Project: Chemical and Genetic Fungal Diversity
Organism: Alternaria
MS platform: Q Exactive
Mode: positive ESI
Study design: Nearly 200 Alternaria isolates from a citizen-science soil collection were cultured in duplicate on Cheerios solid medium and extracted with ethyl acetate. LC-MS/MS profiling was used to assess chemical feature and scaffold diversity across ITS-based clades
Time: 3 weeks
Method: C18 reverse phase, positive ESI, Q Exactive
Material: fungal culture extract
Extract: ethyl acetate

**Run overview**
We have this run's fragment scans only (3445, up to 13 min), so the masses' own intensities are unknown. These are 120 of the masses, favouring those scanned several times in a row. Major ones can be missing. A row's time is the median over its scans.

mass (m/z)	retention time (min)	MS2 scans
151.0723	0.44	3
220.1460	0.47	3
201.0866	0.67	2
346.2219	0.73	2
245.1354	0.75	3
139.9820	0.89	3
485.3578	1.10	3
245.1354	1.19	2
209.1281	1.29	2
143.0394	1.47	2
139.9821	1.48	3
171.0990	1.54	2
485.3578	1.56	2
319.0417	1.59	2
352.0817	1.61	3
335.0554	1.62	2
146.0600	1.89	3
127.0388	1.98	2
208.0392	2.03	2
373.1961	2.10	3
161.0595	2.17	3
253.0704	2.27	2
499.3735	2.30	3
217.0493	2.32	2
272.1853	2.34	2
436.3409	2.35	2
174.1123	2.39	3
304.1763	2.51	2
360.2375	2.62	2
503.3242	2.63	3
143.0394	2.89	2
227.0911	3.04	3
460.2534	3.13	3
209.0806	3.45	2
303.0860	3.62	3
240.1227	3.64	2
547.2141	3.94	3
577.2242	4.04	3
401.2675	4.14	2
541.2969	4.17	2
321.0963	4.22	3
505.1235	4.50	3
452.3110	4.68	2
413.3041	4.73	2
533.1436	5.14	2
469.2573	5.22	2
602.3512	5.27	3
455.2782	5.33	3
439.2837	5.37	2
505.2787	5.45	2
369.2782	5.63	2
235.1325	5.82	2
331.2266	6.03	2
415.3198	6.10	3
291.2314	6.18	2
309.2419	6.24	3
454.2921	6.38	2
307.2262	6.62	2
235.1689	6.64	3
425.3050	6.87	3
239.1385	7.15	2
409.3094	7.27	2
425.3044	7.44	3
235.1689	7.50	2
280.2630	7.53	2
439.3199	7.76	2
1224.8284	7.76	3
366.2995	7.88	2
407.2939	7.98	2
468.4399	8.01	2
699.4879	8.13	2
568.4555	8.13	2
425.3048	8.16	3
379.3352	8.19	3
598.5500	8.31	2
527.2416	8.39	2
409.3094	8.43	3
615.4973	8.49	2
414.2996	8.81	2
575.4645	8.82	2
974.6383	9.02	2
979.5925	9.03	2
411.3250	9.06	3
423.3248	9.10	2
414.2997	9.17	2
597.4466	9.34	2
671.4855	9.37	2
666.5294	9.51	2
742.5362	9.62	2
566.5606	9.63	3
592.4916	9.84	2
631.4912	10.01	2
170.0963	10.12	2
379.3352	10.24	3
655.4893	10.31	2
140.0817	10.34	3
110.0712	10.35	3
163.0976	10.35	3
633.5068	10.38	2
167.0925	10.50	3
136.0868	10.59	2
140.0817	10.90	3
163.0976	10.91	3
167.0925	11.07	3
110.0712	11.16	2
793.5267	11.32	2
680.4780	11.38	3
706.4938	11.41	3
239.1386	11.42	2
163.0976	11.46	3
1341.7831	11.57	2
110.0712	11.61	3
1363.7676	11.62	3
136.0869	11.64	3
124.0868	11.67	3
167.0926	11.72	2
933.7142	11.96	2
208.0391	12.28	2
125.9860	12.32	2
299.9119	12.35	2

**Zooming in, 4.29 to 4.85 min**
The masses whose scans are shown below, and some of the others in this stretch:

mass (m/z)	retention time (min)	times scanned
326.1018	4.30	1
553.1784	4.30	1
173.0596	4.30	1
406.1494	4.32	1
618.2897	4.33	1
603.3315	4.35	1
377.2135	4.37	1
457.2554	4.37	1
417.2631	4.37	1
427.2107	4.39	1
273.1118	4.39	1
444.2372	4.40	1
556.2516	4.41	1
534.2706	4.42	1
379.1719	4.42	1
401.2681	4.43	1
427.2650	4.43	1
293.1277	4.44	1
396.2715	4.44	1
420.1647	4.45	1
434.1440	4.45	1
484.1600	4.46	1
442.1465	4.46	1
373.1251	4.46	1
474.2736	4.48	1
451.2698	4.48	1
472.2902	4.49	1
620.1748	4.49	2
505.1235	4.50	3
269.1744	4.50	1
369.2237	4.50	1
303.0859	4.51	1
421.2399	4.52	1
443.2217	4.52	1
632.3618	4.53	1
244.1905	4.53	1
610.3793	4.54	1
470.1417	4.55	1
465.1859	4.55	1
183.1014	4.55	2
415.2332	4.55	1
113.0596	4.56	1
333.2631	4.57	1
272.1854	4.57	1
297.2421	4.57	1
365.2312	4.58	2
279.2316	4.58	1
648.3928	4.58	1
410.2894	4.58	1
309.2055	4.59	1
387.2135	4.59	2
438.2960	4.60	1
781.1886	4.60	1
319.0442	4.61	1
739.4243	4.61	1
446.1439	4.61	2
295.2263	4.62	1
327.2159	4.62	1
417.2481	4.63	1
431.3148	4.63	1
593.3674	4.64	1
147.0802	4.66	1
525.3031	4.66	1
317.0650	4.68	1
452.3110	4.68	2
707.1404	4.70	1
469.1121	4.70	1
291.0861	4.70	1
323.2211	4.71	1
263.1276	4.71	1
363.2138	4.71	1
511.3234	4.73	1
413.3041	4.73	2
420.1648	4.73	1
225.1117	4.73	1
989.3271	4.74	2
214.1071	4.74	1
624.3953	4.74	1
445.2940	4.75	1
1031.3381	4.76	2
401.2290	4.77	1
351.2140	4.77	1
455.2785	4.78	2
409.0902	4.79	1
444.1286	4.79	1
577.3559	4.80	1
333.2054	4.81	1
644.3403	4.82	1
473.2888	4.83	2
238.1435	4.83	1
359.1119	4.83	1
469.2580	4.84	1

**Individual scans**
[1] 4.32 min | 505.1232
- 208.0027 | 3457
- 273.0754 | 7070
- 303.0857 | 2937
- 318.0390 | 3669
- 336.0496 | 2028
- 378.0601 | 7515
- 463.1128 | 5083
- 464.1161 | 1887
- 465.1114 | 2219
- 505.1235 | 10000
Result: Neutral losses: C2H2O to 463.1128. Formula: undetermined. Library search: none.

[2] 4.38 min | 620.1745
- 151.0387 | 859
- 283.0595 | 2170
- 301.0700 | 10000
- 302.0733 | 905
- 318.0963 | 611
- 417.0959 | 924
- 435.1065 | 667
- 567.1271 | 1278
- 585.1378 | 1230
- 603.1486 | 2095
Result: Likely formula C32H26O12 ([M+NH4]+, ion C32H30NO12+). (p = 0.70).
Chance of each structure for C32H26O12 [M+NH4]+:
- COc1cc(O)c(Oc2cc(C)cc(O)c2C(=O)O)c(C2=C(c3c(O)cc(CO)cc3O)c3c(O)cc(OC)cc3C2=O)c1 (in silico) 9%
- COc1cc(O)c2c(c1)C(O)C(c1cc(OC)cc3c1Oc1cc(C)cc(O)c1C(=O)O3)OC(=O)c1c(O)cc(C)cc1O2 (in silico) 3%
- not listed 88%
Annotated peaks:
- 603.1486 C32H27O12+ loss of NH3
- 585.1378 C32H25O11+ loss of H2O + NH3
- 567.1271 C32H23O10+ loss of 2 H2O + NH3
- 435.1065 C24H19O8+
- 417.0959 C24H17O7+
- 318.0963 C16H16NO6+
- 301.0700 C16H13O6+
- 283.0595 C16H11O5+
- 151.0387 C8H7O3+

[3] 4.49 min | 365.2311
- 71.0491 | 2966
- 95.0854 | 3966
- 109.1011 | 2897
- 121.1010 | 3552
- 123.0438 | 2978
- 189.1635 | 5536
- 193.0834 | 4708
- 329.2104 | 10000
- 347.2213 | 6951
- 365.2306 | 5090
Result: Likely formula C21H32O5 ([M+H]+, ion C21H33O5+). (p = 0.92).
Annotated peaks:
- 365.2306 precursor
- 347.2213 C21H31O4+ loss of H2O
- 329.2104 C21H29O3+ loss of 2 H2O
- 189.1635 C14H21+
- 123.0438 C7H7O2+
- 109.1011 C8H13+
- 95.0854 C7H11+
- 71.0491 C4H7O+

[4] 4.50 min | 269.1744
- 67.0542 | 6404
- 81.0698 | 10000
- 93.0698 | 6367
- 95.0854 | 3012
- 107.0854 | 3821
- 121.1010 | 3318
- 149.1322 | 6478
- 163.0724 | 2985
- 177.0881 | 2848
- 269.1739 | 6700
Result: Ion formula C15H25O4+; adduct and structure open. (p = 1.00).
Annotated peaks:
- 269.1739 precursor
- 149.1322 C11H17+
- 107.0854 C8H11+
- 95.0854 C7H11+
- 93.0698 C7H9+
- 81.0698 C6H9+
- 67.0542 C5H7+

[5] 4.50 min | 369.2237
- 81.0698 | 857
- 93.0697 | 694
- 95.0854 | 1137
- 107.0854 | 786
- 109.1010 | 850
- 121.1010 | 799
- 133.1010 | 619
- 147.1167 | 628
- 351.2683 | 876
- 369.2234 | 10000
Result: Tentative composition C18H34NaO6+. A better scan would help confirm this. (p = 0.80).
Chance of each structure for C18H34O6 [M+Na]+:
- Phloionic acid, O=C(O)CCCCCCCC(O)C(O)CCCCCCCC(=O)O 15%
- not listed 85%
Annotated peaks:
- 369.2234 precursor
- 147.1167 C11H15+
- 133.1010 C10H13+
- 109.1010 C8H13+
- 107.0854 C8H11+
- 95.0854 C7H11+
- 93.0697 C7H9+
- 81.0698 C6H9+

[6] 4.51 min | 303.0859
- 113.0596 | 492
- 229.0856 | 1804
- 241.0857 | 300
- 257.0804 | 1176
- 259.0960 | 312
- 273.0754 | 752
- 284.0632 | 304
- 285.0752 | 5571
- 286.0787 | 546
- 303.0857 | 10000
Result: Ion formula C16H15O6+; adduct and structure open. (p = 1.00).
Annotated peaks:
- 303.0857 precursor
- 285.0752 C16H13O5+ loss of H2O
- 273.0754 C15H13O5+ loss of CH2O
- 259.0960 C15H15O4+ loss of CO2
- 257.0804 C15H13O4+ loss of CH2O2
- 241.0857 C15H13O3+ loss of CH2O3
- 229.0856 C14H13O3+ loss of C2H2O3
- 113.0596 C6H9O2+

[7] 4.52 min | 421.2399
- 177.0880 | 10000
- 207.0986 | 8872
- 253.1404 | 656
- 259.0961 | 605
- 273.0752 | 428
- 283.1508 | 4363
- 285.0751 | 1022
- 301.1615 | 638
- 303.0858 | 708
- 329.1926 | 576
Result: [M+H]+ of C16H32N6O7, probably COCOCN(COC)c1nc(N(COC)COC)nc(N(COC)COC)n1. (p = 0.75).
Chance of each structure for C16H32N6O7 [M+H]+:
- COCOCN(COC)c1nc(N(COC)COC)nc(N(COC)COC)n1 75%
- not listed 25%
Annotated peaks:
- 329.1926 C13H25N6O4+ loss of C3H8O3
- 301.1615 C11H21N6O4+
- 207.0986 C8H11N6O+
- 177.0880 C7H9N6+

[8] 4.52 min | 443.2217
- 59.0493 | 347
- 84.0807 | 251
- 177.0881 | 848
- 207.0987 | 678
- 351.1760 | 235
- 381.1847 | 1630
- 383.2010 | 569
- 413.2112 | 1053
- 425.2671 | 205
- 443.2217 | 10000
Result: Elutes with scan 7, and the two masses fit one molecule, C16H32N6O7, as [M+H]+ there and [M+Na]+ here. [M+Na]+ of C16H32N6O7; a weak lead is COCOCN(COC)c1nc(N(COC)COC)nc(N(COC)COC)n1 or something close to it. (p = 0.51).
Chance of each structure for C16H32N6O7 [M+Na]+:
- COCOCN(COC)c1nc(N(COC)COC)nc(N(COC)COC)n1 27%
- COCN(COC)c1nc(N(COC)COC)nc(N(COC)COCCO)n1 (in silico) 12%
- not listed 61%
Annotated peaks:
- 443.2217 precursor
- 413.2112 C15H30N6NaO6+ loss of CH2O
- 383.2010 C14H28N6NaO5+ loss of C2H4O2
- 381.1847 C14H26N6NaO5+ loss of C2H6O2
- 84.0807 C5H10N+
- 59.0493 C3H7O+

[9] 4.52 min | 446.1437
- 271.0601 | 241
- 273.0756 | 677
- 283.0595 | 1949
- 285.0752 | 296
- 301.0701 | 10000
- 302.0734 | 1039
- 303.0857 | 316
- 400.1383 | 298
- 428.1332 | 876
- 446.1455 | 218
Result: Tentative composition C22H24NO9+. (p = 0.78).
Annotated peaks:
- 446.1455 precursor
- 428.1332 C22H22NO8+ loss of H2O
- 301.0701 C16H13O6+
- 283.0595 C16H11O5+
- 273.0756 C15H13O5+

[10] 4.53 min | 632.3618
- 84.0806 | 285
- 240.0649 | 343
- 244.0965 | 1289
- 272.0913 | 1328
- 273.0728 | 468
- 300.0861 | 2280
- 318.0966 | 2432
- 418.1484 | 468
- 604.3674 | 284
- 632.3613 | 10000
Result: [M+Na]+ of C30H51N5O8; a weak lead is Destruxin C, CCC(C)C1NC(=O)C2CCCN2C(=O)C(CC(C)CO)OC(=O)CCNC(=O)C(C)N(C)C(=O)C(C(C)C)N(C)C1=O or something close to it. (p = 0.58).
Chance of each structure for C30H51N5O8 [M+Na]+:
- Destruxin C, CCC(C)C1NC(=O)C2CCCN2C(=O)C(CC(C)CO)OC(=O)CCNC(=O)C(C)N(C)C(=O)C(C(C)C)N(C)C1=O 15%
- Hydroxydestruxin B, CCC(C)C1NC(=O)C2CCCN2C(=O)C(CC(C)(C)O)OC(=O)CCNC(=O)C(C)N(C)C(=O)C(C(C)C)N(C)C1=O 7%
- CCCOCC1OC(=O)CCNC(=O)C(C)N(C)C(=O)C(C(C)C)N(C)C(=O)C(C(C)CC)NC(=O)C2CCCN2C1=O 5%
- not listed 73%
Annotated peaks:
- 632.3613 precursor
- 604.3674 C29H51N5NaO7+ loss of CO
- 273.0728 C13H14NaO5+
- 272.0913 C15H14NO4+
- 244.0965 C14H14NO3+
- 240.0649 C14H10NO3+
- 84.0806 C5H10N+

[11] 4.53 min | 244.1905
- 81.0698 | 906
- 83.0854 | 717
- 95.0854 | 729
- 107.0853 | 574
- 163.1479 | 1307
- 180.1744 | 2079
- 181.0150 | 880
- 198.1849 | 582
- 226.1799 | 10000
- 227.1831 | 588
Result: Likely formula C13H25NO3 ([M+H]+, ion C13H26NO3+). (p = 0.98).
Chance of each structure for C13H25NO3 [M+H]+:
- 13-amino-13-oxotridecanoic acid, NC(=O)CCCCCCCCCCCC(=O)O (in silico) 21%
- not listed 79%
Annotated peaks:
- 226.1799 C13H24NO2+ loss of H2O
- 198.1849 C12H24NO+ loss of CH2O2
- 180.1744 C12H22N+ loss of CH2O2 + H2O
- 163.1479 C12H19+
- 107.0853 C8H11+
- 95.0854 C7H11+
- 83.0854 C6H11+
- 81.0698 C6H9+

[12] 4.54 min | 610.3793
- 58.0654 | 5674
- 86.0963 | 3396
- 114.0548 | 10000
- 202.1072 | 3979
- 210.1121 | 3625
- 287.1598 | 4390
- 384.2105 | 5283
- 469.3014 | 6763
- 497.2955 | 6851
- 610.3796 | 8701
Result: Elutes with scan 10, and the two masses fit one molecule, C30H51N5O8, as [M+Na]+ there and [M+H]+ here. Going by this scan only: [M+H]+ of C30H51N5O8; a weak lead is Hydroxydestruxin B, CCC(C)C1NC(=O)C2CCCN2C(=O)C(CC(C)(C)O)OC(=O)CCNC(=O)C(C)N(C)C(=O)C(C(C)C)N(C)C1=O or something close to it. (p = 0.52).
Chance of each structure for C30H51N5O8 [M+H]+:
- Hydroxydestruxin B, CCC(C)C1NC(=O)C2CCCN2C(=O)C(CC(C)(C)O)OC(=O)CCNC(=O)C(C)N(C)C(=O)C(C(C)C)N(C)C1=O 26%
- not listed 74%
Annotated peaks:
- 610.3796 precursor
- 497.2955 C24H41N4O7+
- 469.3014 C23H41N4O6+
- 287.1598 C13H23N2O5+
- 210.1121 C11H16NO3+
- 202.1072 C9H16NO4+
- 114.0548 C5H8NO2+
- 86.0963 C5H12N+
- 58.0654 C3H8N+

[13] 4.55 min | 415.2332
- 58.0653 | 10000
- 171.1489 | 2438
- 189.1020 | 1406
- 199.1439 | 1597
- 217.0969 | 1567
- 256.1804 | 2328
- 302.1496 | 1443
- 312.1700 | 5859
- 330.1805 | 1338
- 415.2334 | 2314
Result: Tentoxin, C22H30N4O4, [M+H]+, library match (level 2). SMILES CC(C)CC1NC(=O)C(C)N(C)C(=O)CNC(=O)C(=Cc2ccccc2)N(C)C1=O No standard was run, so an isomer is possible.
Annotated peaks:
- 415.2334 precursor
- 330.1805 C18H24N3O3+ loss of C4H7NO
- 312.1700 C18H22N3O2+
- 302.1496 C16H20N3O3+
- 256.1804 C16H22N3+
- 217.0969 C12H13N2O2+
- 199.1439 C10H19N2O2+
- 189.1020 C11H13N2O+
- 171.1489 C9H19N2O+
- 58.0653 C3H8N+

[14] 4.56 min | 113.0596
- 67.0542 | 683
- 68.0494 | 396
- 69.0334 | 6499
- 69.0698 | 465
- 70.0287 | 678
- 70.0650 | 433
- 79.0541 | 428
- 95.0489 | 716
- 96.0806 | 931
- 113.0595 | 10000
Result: Ion formula C6H9O2+; adduct and structure open. (p = 1.00).
Chance of each structure for C6H10O3 [M+H-H2O]+:
- (Hydroxyethyl)methacrylate, C=C(C)C(=O)OCCO 39%
- not listed 61%
Annotated peaks:
- 113.0595 precursor
- 95.0489 C6H7O+ loss of H2O
- 69.0698 C5H9+ loss of CO2
- 69.0334 C4H5O+ loss of C2H4O
- 67.0542 C5H7+ loss of CH2O2

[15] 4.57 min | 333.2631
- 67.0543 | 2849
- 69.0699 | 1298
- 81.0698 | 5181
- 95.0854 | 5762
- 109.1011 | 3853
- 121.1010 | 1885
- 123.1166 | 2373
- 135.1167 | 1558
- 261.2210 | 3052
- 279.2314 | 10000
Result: Likely formula C18H36O5 ([M+H]+, ion C18H37O5+). (p = 0.98).
Annotated peaks:
- 279.2314 C18H31O2+ loss of 3 H2O
- 261.2210 C18H29O+
- 135.1167 C10H15+
- 123.1166 C9H15+
- 109.1011 C8H13+
- 95.0854 C7H11+
- 81.0698 C6H9+
- 69.0699 C5H9+
- 67.0543 C5H7+

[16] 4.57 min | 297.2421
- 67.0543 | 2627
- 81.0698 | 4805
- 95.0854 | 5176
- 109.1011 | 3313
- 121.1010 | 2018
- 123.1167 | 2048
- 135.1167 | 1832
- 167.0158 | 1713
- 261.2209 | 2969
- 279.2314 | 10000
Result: Ion formula C18H33O3+; adduct and structure open. (p = 1.00).
Annotated peaks:
- 279.2314 C18H31O2+ loss of H2O
- 261.2209 C18H29O+ loss of 2 H2O
- 135.1167 C10H15+
- 123.1167 C9H15+
- 109.1011 C8H13+
- 95.0854 C7H11+
- 81.0698 C6H9+
- 67.0543 C5H7+

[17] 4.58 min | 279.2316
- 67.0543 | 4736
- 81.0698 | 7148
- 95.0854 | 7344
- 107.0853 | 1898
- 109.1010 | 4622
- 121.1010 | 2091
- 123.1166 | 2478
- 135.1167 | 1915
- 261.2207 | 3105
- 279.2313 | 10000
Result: Ion formula C18H31O2+; adduct and structure open. May be an in-source fragment. (p = 1.00).
Annotated peaks:
- 279.2313 precursor
- 261.2207 C18H29O+ loss of H2O
- 135.1167 C10H15+
- 123.1166 C9H15+
- 109.1010 C8H13+
- 107.0853 C8H11+
- 95.0854 C7H11+
- 81.0698 C6H9+
- 67.0543 C5H7+

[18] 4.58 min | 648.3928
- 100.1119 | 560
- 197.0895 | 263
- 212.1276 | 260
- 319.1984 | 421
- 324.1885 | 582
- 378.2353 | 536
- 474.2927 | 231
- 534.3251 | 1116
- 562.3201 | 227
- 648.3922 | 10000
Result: Likely formula C31H55N5O8 ([M+Na]+, ion C31H55N5NaO8+). (p = 0.98).
Annotated peaks:
- 648.3922 precursor
- 562.3201 C26H45N5NaO7+ loss of C5H10O
- 534.3251 C25H45N5NaO6+
- 324.1885 C14H27N3NaO4+
- 319.1984 C16H28N2NaO3+
- 212.1276 C11H18NO3+
- 197.0895 C7H14N2NaO3+
- 100.1119 C6H14N+

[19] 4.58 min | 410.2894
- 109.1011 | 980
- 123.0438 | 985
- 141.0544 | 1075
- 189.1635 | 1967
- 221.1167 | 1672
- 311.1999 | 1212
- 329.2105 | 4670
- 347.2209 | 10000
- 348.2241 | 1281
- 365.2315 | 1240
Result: Likely formula C23H36O5 ([M+NH4]+, ion C23H40NO5+). (p = 0.96). Class: Prenol lipids.
Annotated peaks:
- 365.2315 C21H33O5+ loss of C2H7N
- 347.2209 C21H31O4+
- 329.2105 C21H29O3+
- 311.1999 C21H27O2+
- 221.1167 C13H17O3+
- 189.1635 C14H21+
- 141.0544 C7H9O3+
- 123.0438 C7H7O2+
- 109.1011 C8H13+

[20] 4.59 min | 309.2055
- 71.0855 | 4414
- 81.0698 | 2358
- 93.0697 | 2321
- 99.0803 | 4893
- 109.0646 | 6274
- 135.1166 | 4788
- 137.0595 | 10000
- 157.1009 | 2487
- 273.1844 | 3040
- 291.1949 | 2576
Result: Ion formula C18H29O4+; adduct and structure open. May be an in-source fragment. (p = 1.00).
Annotated peaks:
- 291.1949 C18H27O3+ loss of H2O
- 273.1844 C18H25O2+ loss of 2 H2O
- 157.1009 C12H13+
- 137.0595 C8H9O2+
- 135.1166 C10H15+
- 109.0646 C7H9O+
- 99.0803 C6H11O+
- 93.0697 C7H9+
- 81.0698 C6H9+
- 71.0855 C5H11+

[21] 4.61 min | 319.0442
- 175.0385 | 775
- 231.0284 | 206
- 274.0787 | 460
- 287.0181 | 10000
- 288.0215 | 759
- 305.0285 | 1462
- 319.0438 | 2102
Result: Ion formula C15H11O8+; adduct and structure open. (p = 1.00).
Annotated peaks:
- 319.0438 precursor
- 305.0285 C14H9O8+ loss of CH2
- 175.0385 C10H7O3+

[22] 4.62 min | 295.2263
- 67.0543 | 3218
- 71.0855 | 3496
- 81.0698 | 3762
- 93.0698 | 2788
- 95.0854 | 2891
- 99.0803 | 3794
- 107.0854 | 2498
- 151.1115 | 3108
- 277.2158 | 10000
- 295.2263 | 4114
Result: Ion formula C18H31O3+; adduct and structure open. (p = 1.00).
Annotated peaks:
- 295.2263 precursor
- 277.2158 C18H29O2+ loss of H2O
- 151.1115 C10H15O+
- 107.0854 C8H11+
- 99.0803 C6H11O+
- 95.0854 C7H11+
- 93.0698 C7H9+
- 81.0698 C6H9+
- 71.0855 C5H11+
- 67.0543 C5H7+

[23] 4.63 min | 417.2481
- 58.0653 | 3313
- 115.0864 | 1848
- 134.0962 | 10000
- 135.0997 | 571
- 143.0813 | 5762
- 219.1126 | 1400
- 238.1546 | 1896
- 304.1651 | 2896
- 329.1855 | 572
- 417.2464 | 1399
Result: Likely formula C22H32N4O4 ([M+H]+, ion C22H33N4O4+). (p = 1.00). Class: Carboxylic acids and derivatives.
Chance of each structure for C22H32N4O4 [M+H]+:
- CC(C)CC1N=C(O)C(C)N(C)C(=O)CN=C(O)C(Cc2ccccc2)N(C)C1=O 14%
- CC(C)CC1NC(=O)C(Cc2ccccc2)N(C)C(=O)CNC(=O)C(C)N(C)C1=O (in silico) 3%
- not listed 83%
Annotated peaks:
- 417.2464 precursor
- 329.1855 C19H25N2O3+ loss of C3H8N2O
- 304.1651 C16H22N3O3+
- 238.1546 C12H20N3O2+
- 219.1126 C12H15N2O2+
- 143.0813 C6H11N2O2+
- 134.0962 C9H12N+
- 115.0864 C5H11N2O+
- 58.0653 C3H8N+

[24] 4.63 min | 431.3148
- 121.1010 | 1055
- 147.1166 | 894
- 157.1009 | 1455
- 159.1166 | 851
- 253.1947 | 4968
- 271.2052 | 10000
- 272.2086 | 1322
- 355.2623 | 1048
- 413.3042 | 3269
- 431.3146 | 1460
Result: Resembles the [M+H]+ spectrum of diosgenin (CC1CCC2(OC1)OC1CC3C4CC=C5CC(O)CCC5(C)C4CCC3(C)C1C2C, m/z 415.3207); the precursor differs by +O. Likely C27H42O4, observed as [M+H]+. Likely change: an extra oxygen (hydroxylated or oxidized form). The link is tentative.
Annotated peaks:
- 431.3146 precursor
- 271.2052 C19H27O+
- 253.1947 C19H25+
- 159.1166 C12H15+
- 157.1009 C12H13+
- 147.1166 C11H15+

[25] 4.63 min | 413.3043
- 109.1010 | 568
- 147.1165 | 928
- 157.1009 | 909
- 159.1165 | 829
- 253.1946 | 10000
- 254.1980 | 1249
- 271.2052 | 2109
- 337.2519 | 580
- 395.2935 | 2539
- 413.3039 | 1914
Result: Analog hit: diosgenin | CC1CCC2(OC1)OC1CC3C4CC=C5CC(O)CCC5(C)C4CCC3(C)C1C2C | [M+H-H2O]+ | delta +15.9949 | +O. Ion formula C27H41O3+. The scaffold is a hypothesis.
Annotated peaks:
- 413.3039 precursor
- 395.2935 C27H39O2+ loss of H2O
- 271.2052 C19H27O+
- 253.1946 C19H25+
- 159.1165 C12H15+
- 157.1009 C12H13+
- 147.1165 C11H15+
- 109.1010 C8H13+

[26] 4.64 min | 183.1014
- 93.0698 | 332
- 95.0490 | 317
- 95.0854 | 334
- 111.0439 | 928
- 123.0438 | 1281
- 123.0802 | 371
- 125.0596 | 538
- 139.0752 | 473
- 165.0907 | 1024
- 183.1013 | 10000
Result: Ion formula C10H15O3+; adduct and structure open. (p = 1.00).
Annotated peaks:
- 183.1013 precursor
- 165.0907 C10H13O2+ loss of H2O
- 139.0752 C8H11O2+ loss of C2H4O
- 125.0596 C7H9O2+ loss of C3H6O
- 123.0802 C8H11O+ loss of C2H4O2
- 123.0438 C7H7O2+ loss of C3H8O
- 111.0439 C6H7O2+ loss of C4H8O
- 95.0854 C7H11+ loss of C3H4O3
- 95.0490 C6H7O+ loss of C4H8O2
- 93.0698 C7H9+ loss of C3H6O3

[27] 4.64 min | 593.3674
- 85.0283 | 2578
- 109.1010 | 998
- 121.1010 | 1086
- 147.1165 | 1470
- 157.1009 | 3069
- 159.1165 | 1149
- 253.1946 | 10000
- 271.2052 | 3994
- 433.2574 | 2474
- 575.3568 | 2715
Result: Ion formula C33H53O9+; adduct and structure open. (p = 1.00). Class: Steroids and steroid derivatives.
Annotated peaks:
- 575.3568 C33H51O8+ loss of H2O
- 433.2574 C25H37O6+
- 271.2052 C19H27O+
- 253.1946 C19H25+
- 159.1165 C12H15+
- 157.1009 C12H13+
- 147.1165 C11H15+
- 109.1010 C8H13+
- 85.0283 C4H5O2+

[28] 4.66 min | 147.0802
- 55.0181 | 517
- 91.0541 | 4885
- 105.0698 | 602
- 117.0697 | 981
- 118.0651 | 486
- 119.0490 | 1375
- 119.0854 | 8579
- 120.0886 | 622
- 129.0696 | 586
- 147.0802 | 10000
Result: Ion formula C10H11O+; adduct and structure open. (p = 1.00).
Annotated peaks:
- 147.0802 precursor
- 129.0696 C10H9+ loss of H2O
- 119.0854 C9H11+ loss of CO
- 119.0490 C8H7O+ loss of C2H4
- 117.0697 C9H9+ loss of CH2O
- 105.0698 C8H9+ loss of C2H2O
- 91.0541 C7H7+ loss of C3H4O
- 55.0181 C3H3O+ loss of C7H8

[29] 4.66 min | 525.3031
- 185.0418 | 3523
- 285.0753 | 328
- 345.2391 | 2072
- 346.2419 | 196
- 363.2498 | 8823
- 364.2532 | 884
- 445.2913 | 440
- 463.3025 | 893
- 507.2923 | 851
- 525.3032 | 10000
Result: Likely formula C26H46O9 ([M+Na]+, ion C26H46NaO9+). (p = 0.98).
Annotated peaks:
- 525.3032 precursor
- 507.2923 C26H44NaO8+ loss of H2O
- 463.3025 C25H44NaO6+ loss of CH2O3
- 445.2913 C25H42NaO5+ loss of CH4O4
- 363.2498 C20H36NaO4+
- 345.2391 C20H34NaO3+
- 185.0418 C6H10NaO5+

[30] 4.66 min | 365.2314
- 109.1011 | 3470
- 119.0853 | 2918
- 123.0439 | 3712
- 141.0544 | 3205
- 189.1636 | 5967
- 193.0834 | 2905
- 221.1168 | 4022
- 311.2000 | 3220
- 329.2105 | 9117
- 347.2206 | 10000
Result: Ion formula C21H33O5+; adduct and structure open. (p = 1.00).
Annotated peaks:
- 347.2206 C21H31O4+ loss of H2O
- 329.2105 C21H29O3+ loss of 2 H2O
- 311.2000 C21H27O2+ loss of 3 H2O
- 221.1168 C13H17O3+
- 189.1636 C14H21+
- 141.0544 C7H9O3+
- 123.0439 C7H7O2+
- 119.0853 C9H11+
- 109.1011 C8H13+

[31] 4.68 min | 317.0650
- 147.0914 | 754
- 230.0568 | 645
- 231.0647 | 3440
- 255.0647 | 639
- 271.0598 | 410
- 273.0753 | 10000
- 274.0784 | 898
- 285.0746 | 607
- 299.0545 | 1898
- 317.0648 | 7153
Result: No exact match. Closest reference: Psoromic acid, COc1cc(C(=O)O)c2c(c1C)OC(=O)c1c(C)cc(O)c(C=O)c1O2 ([M+H]+ 359.0761), shifted by -42.0106 (-C2H2O). Ion C16H13O7+, neutral C16H12O7. Treat the relationship as a lead only.
Annotated peaks:
- 317.0648 precursor
- 299.0545 C16H11O6+ loss of H2O
- 273.0753 C15H13O5+ loss of CO2
- 271.0598 C15H11O5+ loss of CH2O2
- 255.0647 C15H11O4+ loss of CH2O3
- 231.0647 C13H11O4+ loss of C3H2O3

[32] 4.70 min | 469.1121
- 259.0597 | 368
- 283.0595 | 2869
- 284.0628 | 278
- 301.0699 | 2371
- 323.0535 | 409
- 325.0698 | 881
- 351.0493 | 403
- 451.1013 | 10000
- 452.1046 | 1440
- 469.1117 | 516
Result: Ion formula C24H21O10+; adduct and structure open. (p = 0.99).
Annotated peaks:
- 469.1117 precursor
- 451.1013 C24H19O9+ loss of H2O
- 351.0493 C19H11O7+
- 325.0698 C18H13O6+
- 323.0535 C18H11O6+
- 301.0699 C16H13O6+
- 283.0595 C16H11O5+

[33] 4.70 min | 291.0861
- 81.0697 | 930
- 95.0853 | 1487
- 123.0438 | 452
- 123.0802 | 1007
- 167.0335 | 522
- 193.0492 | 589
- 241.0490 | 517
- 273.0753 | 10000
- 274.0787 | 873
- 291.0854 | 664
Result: Likely formula C15H14O6 ([M+H]+, ion C15H15O6+). (p = 0.83).
Annotated peaks:
- 291.0854 precursor
- 273.0753 C15H13O5+ loss of H2O
- 241.0490 C14H9O4+
- 193.0492 C10H9O4+ loss of C5H6O2
- 167.0335 C8H7O4+
- 123.0802 C8H11O+
- 123.0438 C7H7O2+
- 95.0853 C7H11+
- 81.0697 C6H9+

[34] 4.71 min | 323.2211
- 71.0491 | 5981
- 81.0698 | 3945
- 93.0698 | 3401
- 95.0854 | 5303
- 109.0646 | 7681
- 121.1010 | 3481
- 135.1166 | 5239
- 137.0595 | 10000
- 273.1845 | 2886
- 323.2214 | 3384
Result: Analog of 5-(1,2,4a,5-tetramethyl-7-oxo-3,4,8,8a-tetrahydro-2H-naphthalen-1-yl)-3-methylpentanoic acid (CC1=CC(=O)CC2C1(C)CCC(C)C2(C)CCC(C)CC(=O)O); mass difference +1.9793, +O -CH2. That gives C19H30O4 ([M+H]+). The scaffold is a hypothesis.
Annotated peaks:
- 323.2214 precursor
- 137.0595 C8H9O2+
- 135.1166 C10H15+
- 109.0646 C7H9O+
- 95.0854 C7H11+
- 93.0698 C7H9+
- 81.0698 C6H9+
- 71.0491 C4H7O+

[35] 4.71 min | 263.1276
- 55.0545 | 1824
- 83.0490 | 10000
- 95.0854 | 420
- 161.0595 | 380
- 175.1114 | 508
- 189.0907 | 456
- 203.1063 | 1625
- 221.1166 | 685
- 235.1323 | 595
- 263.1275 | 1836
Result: Ion formula C15H19O4+; adduct and structure open. (p = 1.00).
Annotated peaks:
- 263.1275 precursor
- 235.1323 C14H19O3+ loss of CO
- 221.1166 C13H17O3+ loss of C2H2O
- 203.1063 C13H15O2+ loss of C2H4O2
- 189.0907 C12H13O2+ loss of C3H6O2
- 175.1114 C12H15O+ loss of C3H4O3
- 95.0854 C7H11+
- 83.0490 C5H7O+
- 55.0545 C4H7+

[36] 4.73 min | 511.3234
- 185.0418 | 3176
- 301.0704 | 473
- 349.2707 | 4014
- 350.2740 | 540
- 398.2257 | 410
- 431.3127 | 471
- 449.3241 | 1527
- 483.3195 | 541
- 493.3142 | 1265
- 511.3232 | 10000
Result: Likely formula C26H48O8 ([M+Na]+, ion C26H48NaO8+). (p = 0.91).
Annotated peaks:
- 511.3232 precursor
- 493.3142 C26H46NaO7+ loss of H2O
- 449.3241 C25H46NaO5+ loss of CH2O3
- 431.3127 C25H44NaO4+ loss of CH4O4
- 349.2707 C20H38NaO3+
- 185.0418 C6H10NaO5+

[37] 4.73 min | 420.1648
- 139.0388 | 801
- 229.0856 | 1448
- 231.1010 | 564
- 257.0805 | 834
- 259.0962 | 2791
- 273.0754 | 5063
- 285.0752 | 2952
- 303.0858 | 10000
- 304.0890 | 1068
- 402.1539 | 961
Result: Ion formula C21H26NO8+; adduct and structure open. (p = 1.00).
Annotated peaks:
- 402.1539 C21H24NO7+ loss of H2O
- 303.0858 C16H15O6+
- 285.0752 C16H13O5+
- 273.0754 C15H13O5+
- 259.0962 C15H15O4+
- 257.0805 C15H13O4+
- 231.1010 C14H15O3+
- 229.0856 C14H13O3+
- 139.0388 C7H7O3+

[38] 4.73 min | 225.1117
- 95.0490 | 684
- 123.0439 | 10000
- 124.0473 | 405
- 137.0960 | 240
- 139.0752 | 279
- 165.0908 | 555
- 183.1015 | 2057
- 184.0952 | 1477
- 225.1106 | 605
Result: Ion formula C12H17O4+; adduct and structure open. (p = 1.00).
Annotated peaks:
- 225.1106 precursor
- 183.1015 C10H15O3+ loss of C2H2O
- 165.0908 C10H13O2+ loss of C2H4O2
- 123.0439 C7H7O2+
- 95.0490 C6H7O+

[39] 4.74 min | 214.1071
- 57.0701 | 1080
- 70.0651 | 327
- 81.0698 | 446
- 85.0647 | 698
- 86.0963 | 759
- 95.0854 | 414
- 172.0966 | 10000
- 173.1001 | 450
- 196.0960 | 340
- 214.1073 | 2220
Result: Ion formula C10H16NO4+; adduct and structure open. (p = 1.00).
Annotated peaks:
- 214.1073 precursor
- 172.0966 C8H14NO3+ loss of C2H2O
- 95.0854 C7H11+
- 86.0963 C5H12N+
- 85.0647 C5H9O+
- 81.0698 C6H9+
- 57.0701 C4H9+

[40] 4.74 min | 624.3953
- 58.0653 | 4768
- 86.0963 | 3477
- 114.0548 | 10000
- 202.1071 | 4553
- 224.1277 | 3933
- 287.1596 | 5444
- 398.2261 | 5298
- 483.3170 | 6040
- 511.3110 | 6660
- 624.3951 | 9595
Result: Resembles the [M+H]+ spectrum of Destruxin C (CCC(C)C1NC(=O)C2CCCN2C(=O)C(CC(C)CO)OC(=O)CCNC(=O)C(C)N(C)C(=O)C(C(C)C)N(C)C1=O, m/z 610.3810); the precursor differs by +CH2. Ion C31H54N5O8+, neutral C31H53N5O8. Likely change: one more CH2 (methylated form or homolog). The scaffold is a hypothesis.
Annotated peaks:
- 624.3951 precursor
- 511.3110 C25H43N4O7+
- 483.3170 C24H43N4O6+
- 287.1596 C13H23N2O5+
- 224.1277 C12H18NO3+
- 202.1071 C9H16NO4+
- 114.0548 C5H8NO2+
- 86.0963 C5H12N+
- 58.0653 C3H8N+

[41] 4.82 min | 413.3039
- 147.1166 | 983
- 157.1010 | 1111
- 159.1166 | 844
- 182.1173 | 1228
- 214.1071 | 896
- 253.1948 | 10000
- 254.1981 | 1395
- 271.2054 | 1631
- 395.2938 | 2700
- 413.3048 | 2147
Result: Ion formula C27H41O3+; adduct and structure open. (p = 0.99). Class: Steroids and steroid derivatives.
Annotated peaks:
- 413.3048 precursor
- 395.2938 C27H39O2+ loss of H2O
- 271.2054 C19H27O+
- 253.1948 C19H25+
- 159.1166 C12H15+
- 157.1010 C12H13+
- 147.1166 C11H15+

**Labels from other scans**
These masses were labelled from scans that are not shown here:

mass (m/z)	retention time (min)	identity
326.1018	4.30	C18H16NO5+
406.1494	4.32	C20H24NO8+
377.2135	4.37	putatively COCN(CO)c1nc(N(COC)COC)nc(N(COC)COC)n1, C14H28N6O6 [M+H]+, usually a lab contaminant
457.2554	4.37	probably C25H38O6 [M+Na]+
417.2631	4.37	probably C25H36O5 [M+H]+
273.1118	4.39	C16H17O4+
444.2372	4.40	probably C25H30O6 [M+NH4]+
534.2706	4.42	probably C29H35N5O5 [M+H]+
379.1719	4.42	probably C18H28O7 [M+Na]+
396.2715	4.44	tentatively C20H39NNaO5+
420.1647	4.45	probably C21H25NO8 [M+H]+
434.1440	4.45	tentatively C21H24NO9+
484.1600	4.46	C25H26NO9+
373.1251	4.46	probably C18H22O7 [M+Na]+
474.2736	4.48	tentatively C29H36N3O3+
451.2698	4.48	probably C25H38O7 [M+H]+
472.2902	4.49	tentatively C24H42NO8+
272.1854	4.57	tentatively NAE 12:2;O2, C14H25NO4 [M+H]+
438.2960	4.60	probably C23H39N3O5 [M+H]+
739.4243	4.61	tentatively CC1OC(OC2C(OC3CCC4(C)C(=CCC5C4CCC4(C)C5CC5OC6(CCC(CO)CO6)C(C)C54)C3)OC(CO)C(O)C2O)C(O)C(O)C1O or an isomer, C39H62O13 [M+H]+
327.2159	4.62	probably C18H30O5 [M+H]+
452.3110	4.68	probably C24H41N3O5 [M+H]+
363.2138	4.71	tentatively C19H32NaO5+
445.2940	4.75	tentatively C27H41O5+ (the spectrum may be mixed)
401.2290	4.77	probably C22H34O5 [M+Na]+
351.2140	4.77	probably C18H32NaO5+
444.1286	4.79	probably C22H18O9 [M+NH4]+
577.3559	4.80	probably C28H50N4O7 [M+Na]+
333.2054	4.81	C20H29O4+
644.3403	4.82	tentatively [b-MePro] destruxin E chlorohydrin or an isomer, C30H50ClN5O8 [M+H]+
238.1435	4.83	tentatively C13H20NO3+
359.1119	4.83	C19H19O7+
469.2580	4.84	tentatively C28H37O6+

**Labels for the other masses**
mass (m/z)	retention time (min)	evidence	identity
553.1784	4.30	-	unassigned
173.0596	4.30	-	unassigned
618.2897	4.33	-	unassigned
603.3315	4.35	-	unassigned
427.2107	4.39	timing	probably [M+H]+ of the molecule that gives 444.2372 (C25H30O6)
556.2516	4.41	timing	probably [M+Na]+ of the molecule that gives 534.2706 (C29H35N5O5)
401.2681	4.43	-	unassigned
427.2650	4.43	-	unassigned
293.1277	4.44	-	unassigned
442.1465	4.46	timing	probably [M+Na]+ of the molecule that gives 420.1647 (C21H25NO8)
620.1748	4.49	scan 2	probably C32H26O12 [M+NH4]+
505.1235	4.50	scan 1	unassigned
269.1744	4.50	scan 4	C15H25O4+
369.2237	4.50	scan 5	tentatively C18H34NaO6+
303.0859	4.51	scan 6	C16H15O6+
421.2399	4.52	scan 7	likely COCOCN(COC)c1nc(N(COC)COC)nc(N(COC)COC)n1, C16H32N6O7 [M+H]+, usually a lab contaminant
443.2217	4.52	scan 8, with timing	probably [M+Na]+ of the molecule that gives 421.2399 (likely COCOCN(COC)c1nc(N(COC)COC)nc(N(COC)COC)n1), usually a lab contaminant
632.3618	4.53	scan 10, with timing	tentatively Destruxin C or an isomer, C30H51N5O8 [M+Na]+, though it may just be [M+Na]+ of the molecule that gives 610.3793 (tentatively Hydroxydestruxin B or an isomer)
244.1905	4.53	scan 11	probably C13H25NO3 [M+H]+
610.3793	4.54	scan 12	tentatively Hydroxydestruxin B or an isomer, C30H51N5O8 [M+H]+
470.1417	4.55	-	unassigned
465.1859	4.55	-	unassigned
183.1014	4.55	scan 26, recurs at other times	C10H15O3+ (perhaps background, or a peak's tail)
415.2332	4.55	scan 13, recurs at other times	putatively Tentoxin or an isomer, C22H30N4O4 [M+H]+ (perhaps background, or a peak's tail)
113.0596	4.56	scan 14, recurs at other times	C6H9O2+ (perhaps background, or a peak's tail)
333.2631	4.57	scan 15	probably C18H36O5 [M+H]+
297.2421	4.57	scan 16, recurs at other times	C18H33O3+ (perhaps background, or a peak's tail)
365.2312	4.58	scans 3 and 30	probably C21H32O5 [M+H]+
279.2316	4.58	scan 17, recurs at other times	C18H31O2+ (perhaps background, or a peak's tail)
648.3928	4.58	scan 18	probably C31H55N5O8 [M+Na]+
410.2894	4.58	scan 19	probably C23H36O5 [M+NH4]+
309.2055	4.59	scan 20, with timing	probably [M+H-H2O]+ of the molecule that gives 327.2159 (C18H30O5)
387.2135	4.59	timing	probably [M+Na]+ of the molecule that gives 365.2312 (C21H32O5)
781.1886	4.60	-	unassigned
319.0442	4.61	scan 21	C15H11O8+
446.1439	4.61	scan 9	tentatively C22H24NO9+
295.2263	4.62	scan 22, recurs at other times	C18H31O3+ (perhaps background, or a peak's tail)
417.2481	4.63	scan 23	probably C22H32N4O4 [M+H]+
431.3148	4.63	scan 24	probably C27H42O4 [M+H]+
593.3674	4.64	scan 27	C33H53O9+
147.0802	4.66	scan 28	C10H11O+
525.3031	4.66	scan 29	probably C26H46O9 [M+Na]+
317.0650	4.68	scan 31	probably C16H12O7 [M+H]+
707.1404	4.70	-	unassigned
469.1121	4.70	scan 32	C24H21O10+
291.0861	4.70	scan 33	probably C15H14O6 [M+H]+
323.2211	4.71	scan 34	probably C19H30O4 [M+H]+
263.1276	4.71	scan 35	C15H19O4+
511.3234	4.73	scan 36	probably C26H48O8 [M+Na]+
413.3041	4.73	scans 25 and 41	C27H41O3+
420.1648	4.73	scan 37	C21H26NO8+
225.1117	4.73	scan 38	C12H17O4+
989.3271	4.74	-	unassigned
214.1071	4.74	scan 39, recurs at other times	C10H16NO4+ (perhaps background, or a peak's tail)
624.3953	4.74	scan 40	probably C31H53N5O8 [M+H]+
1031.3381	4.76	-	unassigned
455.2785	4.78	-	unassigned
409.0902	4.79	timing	probably [M+H-H2O]+ of the molecule that gives 444.1286 (C22H18O9)
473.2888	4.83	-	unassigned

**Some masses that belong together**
- At 4.40 min, 2 masses probably come from one molecule, C25H30O6: 444.2372 [M+NH4]+ and 427.2107 [M+H]+.
- At 4.42 min, 2 masses probably come from one molecule, C29H35N5O5: 534.2706 [M+H]+ and 556.2516 [M+Na]+.
- At 4.45 min, 2 masses probably come from one molecule, C21H25NO8: 420.1647 [M+H]+ and 442.1465 [M+Na]+.
- At 4.52 min, 2 masses probably come from one molecule, likely COCOCN(COC)c1nc(N(COC)COC)nc(N(COC)COC)n1 (C16H32N6O7), usually a lab contaminant: 421.2399 [M+H]+ and 443.2217 [M+Na]+.
- At 4.58 min, 2 masses probably come from one molecule, C21H32O5: 365.2312 [M+H]+ and 387.2135 [M+Na]+.
- At 4.62 min, 2 masses probably come from one molecule, C18H30O5: 327.2159 [M+H]+ and 309.2055 [M+H-H2O]+.
- At 4.79 min, 2 masses probably come from one molecule, C22H18O9: 444.1286 [M+NH4]+ and 409.0902 [M+H-H2O]+.